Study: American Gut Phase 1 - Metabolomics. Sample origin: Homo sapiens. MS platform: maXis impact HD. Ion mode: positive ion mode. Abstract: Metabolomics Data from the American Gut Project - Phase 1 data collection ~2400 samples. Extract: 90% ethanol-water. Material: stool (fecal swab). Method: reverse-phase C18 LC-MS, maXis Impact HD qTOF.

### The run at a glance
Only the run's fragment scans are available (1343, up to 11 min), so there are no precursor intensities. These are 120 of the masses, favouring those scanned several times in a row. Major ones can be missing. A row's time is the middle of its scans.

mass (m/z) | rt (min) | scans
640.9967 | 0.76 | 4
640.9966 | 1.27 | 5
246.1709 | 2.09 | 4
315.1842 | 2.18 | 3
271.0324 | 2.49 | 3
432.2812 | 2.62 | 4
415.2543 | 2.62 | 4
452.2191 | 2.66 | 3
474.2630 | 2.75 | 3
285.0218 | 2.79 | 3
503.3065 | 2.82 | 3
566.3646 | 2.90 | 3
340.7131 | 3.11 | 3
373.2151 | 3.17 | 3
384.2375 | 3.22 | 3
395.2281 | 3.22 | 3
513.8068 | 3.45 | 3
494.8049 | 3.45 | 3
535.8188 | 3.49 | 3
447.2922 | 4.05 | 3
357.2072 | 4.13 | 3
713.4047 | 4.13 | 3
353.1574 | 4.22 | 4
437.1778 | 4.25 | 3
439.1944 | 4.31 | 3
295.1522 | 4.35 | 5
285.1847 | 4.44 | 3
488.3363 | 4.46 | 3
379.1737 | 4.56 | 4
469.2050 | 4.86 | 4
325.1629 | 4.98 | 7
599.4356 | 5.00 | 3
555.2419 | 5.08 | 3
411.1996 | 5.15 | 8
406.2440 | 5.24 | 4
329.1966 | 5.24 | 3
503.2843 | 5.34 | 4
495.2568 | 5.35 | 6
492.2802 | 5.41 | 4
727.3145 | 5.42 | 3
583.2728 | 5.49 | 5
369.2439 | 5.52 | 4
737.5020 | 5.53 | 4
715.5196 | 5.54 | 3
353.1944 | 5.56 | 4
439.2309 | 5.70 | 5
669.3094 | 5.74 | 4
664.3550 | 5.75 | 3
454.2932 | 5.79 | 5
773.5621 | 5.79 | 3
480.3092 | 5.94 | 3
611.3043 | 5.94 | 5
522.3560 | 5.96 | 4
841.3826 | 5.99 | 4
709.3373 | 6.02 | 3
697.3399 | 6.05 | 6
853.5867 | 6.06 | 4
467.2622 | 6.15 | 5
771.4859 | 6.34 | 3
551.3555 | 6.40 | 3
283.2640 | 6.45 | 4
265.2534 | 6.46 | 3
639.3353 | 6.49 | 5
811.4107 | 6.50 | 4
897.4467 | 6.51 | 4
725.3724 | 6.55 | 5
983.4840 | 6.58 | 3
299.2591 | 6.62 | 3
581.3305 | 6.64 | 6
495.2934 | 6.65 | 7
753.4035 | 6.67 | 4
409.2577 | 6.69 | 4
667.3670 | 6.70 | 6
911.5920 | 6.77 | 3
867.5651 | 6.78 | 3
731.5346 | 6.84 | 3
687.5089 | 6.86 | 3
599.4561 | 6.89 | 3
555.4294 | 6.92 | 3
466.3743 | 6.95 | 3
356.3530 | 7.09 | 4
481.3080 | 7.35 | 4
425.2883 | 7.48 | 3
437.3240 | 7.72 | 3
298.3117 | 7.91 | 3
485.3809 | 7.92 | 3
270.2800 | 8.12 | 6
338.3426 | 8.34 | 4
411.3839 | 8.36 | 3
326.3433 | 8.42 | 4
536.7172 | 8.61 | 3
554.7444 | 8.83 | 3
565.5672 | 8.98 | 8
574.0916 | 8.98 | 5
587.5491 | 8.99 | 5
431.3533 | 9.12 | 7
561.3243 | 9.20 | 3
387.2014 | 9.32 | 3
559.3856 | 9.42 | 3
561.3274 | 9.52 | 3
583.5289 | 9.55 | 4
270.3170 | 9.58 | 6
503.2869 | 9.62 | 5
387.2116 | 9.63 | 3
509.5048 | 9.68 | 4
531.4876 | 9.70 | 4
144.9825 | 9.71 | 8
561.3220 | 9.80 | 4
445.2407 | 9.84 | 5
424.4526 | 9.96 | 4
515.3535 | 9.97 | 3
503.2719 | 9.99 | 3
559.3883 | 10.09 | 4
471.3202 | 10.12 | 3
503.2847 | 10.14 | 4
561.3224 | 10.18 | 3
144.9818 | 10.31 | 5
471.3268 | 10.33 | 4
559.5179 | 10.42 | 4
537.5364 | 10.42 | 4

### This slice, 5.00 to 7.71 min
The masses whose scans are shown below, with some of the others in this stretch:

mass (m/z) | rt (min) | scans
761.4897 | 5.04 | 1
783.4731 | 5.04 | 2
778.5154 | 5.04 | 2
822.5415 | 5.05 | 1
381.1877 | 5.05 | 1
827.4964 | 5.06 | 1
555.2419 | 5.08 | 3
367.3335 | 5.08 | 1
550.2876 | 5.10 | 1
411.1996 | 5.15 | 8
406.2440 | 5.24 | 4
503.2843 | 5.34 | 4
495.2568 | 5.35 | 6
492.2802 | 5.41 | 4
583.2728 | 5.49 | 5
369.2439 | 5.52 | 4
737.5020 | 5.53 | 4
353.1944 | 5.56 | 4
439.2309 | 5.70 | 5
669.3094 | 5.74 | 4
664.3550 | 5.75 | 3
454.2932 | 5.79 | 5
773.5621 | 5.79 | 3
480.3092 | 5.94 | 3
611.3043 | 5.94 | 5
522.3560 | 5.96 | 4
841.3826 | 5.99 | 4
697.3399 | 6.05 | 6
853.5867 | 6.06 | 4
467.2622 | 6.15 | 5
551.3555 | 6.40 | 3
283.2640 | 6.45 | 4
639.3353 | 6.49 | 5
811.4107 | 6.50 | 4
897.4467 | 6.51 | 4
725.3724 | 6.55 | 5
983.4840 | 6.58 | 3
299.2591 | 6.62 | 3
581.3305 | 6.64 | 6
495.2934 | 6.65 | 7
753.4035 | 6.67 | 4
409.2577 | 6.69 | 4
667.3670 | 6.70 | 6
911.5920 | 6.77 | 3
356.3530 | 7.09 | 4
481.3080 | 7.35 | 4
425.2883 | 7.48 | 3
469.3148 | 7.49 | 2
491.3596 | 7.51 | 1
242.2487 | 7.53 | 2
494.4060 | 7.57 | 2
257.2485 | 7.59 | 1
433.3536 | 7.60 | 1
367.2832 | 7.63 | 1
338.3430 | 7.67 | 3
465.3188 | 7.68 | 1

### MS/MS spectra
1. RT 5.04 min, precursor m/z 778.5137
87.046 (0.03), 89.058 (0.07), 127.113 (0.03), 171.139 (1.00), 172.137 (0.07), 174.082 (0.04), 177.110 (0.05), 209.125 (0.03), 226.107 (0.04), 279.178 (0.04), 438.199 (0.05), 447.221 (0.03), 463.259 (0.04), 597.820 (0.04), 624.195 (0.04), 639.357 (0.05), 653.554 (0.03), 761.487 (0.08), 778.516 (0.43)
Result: Composition C36H76NO16+; not identified further. Another ion of the same compound would help confirm this.

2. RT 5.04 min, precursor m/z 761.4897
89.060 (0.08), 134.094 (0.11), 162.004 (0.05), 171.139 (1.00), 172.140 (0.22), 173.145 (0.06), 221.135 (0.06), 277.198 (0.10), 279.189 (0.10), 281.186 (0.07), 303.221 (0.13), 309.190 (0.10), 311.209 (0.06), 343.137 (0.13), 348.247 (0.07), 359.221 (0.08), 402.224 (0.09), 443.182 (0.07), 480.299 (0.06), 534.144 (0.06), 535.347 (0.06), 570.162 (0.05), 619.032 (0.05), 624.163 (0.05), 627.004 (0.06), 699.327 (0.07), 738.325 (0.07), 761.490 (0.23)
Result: Tentative composition C36H73O16+.

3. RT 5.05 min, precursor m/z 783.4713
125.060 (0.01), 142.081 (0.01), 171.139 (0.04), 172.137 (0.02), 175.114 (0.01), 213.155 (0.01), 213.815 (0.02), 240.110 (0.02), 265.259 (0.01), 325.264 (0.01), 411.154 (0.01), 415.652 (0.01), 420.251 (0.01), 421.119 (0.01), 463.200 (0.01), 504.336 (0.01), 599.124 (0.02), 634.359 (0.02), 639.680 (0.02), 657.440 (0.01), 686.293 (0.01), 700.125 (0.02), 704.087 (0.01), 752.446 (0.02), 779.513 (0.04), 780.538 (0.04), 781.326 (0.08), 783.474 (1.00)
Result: Tentative composition C36H72NaO16+. A better scan would help confirm this.

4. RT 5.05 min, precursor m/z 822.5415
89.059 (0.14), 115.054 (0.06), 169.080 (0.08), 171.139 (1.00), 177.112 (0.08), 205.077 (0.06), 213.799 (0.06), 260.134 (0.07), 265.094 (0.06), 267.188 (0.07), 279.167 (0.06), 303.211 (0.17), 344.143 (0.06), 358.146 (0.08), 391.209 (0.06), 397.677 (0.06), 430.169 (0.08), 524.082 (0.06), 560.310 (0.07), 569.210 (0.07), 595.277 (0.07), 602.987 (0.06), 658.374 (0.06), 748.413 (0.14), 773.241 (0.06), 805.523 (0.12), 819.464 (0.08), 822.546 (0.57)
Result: Tentative composition C38H80NO17+. A better scan would help confirm this.

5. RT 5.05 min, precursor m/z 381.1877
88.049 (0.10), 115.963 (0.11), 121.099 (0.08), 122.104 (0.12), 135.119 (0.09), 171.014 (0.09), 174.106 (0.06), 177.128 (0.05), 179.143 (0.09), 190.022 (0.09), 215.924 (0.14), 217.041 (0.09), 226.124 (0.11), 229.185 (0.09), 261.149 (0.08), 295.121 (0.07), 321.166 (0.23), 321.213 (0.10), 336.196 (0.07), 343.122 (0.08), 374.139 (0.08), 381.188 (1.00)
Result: Tentative composition C18H30NaO7+. A better scan would help confirm this.

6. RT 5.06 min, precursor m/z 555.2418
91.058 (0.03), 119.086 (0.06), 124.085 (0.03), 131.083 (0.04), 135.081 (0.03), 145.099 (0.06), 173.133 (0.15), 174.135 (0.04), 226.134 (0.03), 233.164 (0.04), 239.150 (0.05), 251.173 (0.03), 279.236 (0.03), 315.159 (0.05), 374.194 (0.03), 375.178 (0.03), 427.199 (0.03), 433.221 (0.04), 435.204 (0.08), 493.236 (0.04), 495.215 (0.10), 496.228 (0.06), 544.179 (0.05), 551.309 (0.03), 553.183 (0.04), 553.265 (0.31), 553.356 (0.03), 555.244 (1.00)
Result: Tentative composition C25H40NaO12+. A better scan would help confirm this.

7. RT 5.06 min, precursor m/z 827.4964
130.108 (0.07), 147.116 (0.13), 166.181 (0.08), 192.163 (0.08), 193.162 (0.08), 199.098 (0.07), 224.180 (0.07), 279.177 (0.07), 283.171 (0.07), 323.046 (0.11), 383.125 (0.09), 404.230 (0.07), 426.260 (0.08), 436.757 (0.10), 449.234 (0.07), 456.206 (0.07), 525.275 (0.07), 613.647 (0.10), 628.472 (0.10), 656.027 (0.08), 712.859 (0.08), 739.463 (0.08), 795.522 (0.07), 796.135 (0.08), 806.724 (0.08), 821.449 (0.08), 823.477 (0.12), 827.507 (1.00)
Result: Tentative composition C38H76NaO17+. Another ion of the same compound would help confirm this.

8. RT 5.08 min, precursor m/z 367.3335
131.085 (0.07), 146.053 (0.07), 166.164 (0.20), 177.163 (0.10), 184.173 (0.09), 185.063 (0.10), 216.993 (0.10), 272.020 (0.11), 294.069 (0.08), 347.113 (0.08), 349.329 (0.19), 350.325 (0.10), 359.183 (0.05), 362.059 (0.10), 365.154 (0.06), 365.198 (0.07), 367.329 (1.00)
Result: Tentative composition C22H43N2O2+. A better scan would help confirm this.

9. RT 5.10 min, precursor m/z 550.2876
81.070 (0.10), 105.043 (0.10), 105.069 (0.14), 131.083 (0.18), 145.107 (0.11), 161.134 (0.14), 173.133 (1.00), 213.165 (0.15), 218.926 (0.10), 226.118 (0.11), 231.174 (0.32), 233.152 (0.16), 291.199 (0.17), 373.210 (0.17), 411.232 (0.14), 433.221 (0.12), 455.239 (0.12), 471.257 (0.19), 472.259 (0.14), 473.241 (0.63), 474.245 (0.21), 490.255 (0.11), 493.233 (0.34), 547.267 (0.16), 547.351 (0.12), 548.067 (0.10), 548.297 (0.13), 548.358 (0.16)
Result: Tentative composition C25H44NO12+. A better scan would help confirm this.

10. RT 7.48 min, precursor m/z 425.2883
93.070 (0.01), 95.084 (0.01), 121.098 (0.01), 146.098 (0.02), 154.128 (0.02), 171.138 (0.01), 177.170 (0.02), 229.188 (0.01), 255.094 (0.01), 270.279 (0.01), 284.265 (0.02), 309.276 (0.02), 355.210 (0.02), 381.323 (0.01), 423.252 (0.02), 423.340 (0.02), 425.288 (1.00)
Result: Tentative composition C22H42NaO6+. A better scan would help confirm this.

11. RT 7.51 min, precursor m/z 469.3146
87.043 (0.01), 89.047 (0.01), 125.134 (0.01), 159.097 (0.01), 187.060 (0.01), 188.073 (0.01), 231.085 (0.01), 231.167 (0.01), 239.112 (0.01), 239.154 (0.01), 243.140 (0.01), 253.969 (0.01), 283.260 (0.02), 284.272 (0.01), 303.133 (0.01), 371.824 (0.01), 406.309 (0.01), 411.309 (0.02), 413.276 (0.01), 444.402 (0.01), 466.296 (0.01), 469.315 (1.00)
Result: Tentative composition C24H46NaO7+. Another ion of the same compound would help confirm this.

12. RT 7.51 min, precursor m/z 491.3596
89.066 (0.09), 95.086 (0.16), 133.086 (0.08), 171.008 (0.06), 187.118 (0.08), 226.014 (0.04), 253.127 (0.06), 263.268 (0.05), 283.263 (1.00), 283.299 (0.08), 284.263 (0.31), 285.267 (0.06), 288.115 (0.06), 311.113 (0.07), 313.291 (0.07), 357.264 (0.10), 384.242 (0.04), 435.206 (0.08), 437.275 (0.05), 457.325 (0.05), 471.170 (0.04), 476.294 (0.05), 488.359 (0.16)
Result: [M+H]+ of C26H50O8; a weak lead is CCCCCCCCCCCCCCCC(=O)OCCOCCOCCOCCOCC(=O)O or something close to it. A better scan would help confirm this.
Peak assignments: 357.264: C20H37O5+; 283.299: C19H39O+; 283.263: C18H35O2+; 253.127: C10H21O7+; 133.086: C6H13O3+; 95.086: C7H11+

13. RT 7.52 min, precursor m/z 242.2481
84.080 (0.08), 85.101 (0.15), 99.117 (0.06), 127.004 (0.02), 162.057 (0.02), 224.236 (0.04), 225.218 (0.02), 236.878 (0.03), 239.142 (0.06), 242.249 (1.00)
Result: C15H32NO+; most likely C15H31NO as [M+H]+. No structure assigned.
Peak assignments: 242.249: precursor; 224.236: C15H30N+ (H2O lost); 99.117: C7H15+; 85.101: C6H13+; 84.080: C5H10N+
Ranked candidates for C15H31NO [M+H]+: octapinol, CCCC(CCC)CC1CCN(CCO)CC1 34%; N-methoxytetradecan-1-imine, CCCCCCCCCCCCCC=NOC 4%; 6-Acetamidotridecane, CCCCCCCC(CCCCC)NC(C)=O 3%; none of these 59%

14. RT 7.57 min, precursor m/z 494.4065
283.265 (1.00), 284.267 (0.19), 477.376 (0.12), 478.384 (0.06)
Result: Composition C26H56NO7+; not identified further. Much of the strong signal is not assigned to this ion.

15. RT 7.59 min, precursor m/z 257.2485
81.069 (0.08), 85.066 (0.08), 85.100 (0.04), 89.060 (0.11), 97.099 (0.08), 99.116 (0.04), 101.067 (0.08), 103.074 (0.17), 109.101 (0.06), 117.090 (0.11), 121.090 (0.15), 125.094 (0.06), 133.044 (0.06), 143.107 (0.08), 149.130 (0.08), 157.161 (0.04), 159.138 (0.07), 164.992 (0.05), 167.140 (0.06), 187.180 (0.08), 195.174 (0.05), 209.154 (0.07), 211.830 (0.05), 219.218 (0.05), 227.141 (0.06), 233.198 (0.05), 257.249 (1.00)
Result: C16H33O2+; most likely C16H32O2 as [M+H]+. No structure assigned.

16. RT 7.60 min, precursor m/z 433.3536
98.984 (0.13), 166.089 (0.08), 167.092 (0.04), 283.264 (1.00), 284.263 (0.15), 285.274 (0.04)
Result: Likely 2-[2-[2-(2-hydroxyethoxy)ethoxy]ethoxy]ethyl hexadecanoate, CCCCCCCCCCCCCCCC(=O)OCCOCCOCCOCCO or a close isomer (C24H48O6, [M+H]+). Class: Fatty Acyls.
Peak assignments: 283.264: C18H35O2+

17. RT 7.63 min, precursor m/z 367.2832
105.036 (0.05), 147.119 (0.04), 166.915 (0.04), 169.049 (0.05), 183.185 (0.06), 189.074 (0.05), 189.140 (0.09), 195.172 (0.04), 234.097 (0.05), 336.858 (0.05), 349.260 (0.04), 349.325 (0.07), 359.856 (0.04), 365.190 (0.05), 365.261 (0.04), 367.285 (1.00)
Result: Tentative composition C22H39O4+. A better scan would help confirm this.

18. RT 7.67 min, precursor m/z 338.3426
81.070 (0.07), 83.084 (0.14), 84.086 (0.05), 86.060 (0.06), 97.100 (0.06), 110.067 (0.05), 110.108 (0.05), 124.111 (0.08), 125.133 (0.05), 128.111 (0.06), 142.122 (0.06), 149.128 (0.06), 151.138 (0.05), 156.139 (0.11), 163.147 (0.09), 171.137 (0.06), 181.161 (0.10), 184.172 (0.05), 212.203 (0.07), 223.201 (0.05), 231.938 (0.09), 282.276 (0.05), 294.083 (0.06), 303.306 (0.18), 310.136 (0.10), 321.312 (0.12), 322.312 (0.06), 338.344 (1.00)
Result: Precursor loses H2O + NH3 to 303.306. Small ions: 156.139 C9H18NO+, 125.133 C9H17+, 97.100 C7H13+, 86.060 C4H8NO+, 83.084 C6H11+, 81.070 C6H9+.

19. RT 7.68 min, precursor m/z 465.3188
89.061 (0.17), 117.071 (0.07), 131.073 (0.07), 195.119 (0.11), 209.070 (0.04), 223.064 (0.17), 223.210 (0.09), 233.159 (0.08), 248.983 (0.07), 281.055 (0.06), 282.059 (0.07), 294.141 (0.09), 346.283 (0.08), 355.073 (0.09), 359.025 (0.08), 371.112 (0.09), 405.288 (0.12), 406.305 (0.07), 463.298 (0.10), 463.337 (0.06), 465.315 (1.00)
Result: Tentative composition C25H46NaO6+. A better scan would help confirm this.

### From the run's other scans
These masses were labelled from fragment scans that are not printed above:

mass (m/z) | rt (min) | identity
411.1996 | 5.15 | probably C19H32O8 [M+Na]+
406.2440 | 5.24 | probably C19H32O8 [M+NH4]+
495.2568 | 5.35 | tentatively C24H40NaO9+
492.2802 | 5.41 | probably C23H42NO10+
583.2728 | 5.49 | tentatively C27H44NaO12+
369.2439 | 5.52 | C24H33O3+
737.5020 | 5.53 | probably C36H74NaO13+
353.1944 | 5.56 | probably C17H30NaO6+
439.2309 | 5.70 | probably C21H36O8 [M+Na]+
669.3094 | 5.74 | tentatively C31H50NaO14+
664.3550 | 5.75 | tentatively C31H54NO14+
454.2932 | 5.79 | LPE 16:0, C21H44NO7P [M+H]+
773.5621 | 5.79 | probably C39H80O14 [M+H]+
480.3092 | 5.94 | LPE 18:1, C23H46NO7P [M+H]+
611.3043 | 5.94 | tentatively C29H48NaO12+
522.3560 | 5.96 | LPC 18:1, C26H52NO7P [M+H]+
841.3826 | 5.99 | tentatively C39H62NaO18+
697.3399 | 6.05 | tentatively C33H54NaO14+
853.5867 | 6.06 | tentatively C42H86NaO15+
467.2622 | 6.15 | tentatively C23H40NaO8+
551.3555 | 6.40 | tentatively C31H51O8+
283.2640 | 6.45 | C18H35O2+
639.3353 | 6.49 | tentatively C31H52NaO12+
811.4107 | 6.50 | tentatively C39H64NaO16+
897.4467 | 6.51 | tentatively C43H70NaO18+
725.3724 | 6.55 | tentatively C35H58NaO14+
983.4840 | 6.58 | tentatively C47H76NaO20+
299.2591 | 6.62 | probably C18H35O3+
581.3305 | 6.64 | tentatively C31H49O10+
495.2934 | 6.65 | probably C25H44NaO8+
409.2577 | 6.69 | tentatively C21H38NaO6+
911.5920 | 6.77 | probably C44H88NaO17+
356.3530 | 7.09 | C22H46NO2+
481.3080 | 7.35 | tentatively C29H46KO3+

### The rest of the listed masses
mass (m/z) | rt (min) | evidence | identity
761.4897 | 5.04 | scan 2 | tentatively C36H73O16+
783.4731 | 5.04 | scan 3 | tentatively C36H72NaO16+
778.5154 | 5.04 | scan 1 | probably C36H76NO16+
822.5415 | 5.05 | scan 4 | tentatively C38H80NO17+
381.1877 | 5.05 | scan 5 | tentatively C18H30NaO7+
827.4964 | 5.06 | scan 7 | tentatively C38H76NaO17+
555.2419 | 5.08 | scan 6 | tentatively C25H40NaO12+
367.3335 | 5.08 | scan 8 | tentatively C22H43N2O2+
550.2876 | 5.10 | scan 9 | tentatively C25H44NO12+
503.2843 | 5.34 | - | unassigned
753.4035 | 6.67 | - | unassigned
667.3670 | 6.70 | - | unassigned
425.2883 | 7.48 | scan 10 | tentatively C22H42NaO6+
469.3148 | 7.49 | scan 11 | tentatively C24H46NaO7+
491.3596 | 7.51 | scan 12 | tentatively CCCCCCCCCCCCCCCC(=O)OCCOCCOCCOCCOCC(=O)O or an isomer, C26H50O8 [M+H]+, usually a lab contaminant
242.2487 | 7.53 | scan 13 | probably C15H31NO [M+H]+
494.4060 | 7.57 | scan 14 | probably C26H56NO7+ (the spectrum may be mixed)
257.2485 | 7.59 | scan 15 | probably C16H32O2 [M+H]+
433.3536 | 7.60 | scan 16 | likely 2-[2-[2-(2-hydroxyethoxy)ethoxy]ethoxy]ethyl hexadecanoate or an isomer, C24H48O6 [M+H]+, usually a lab contaminant
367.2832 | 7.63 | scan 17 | tentatively C22H39O4+
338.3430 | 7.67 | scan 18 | unassigned
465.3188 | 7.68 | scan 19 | tentatively C25H46NaO6+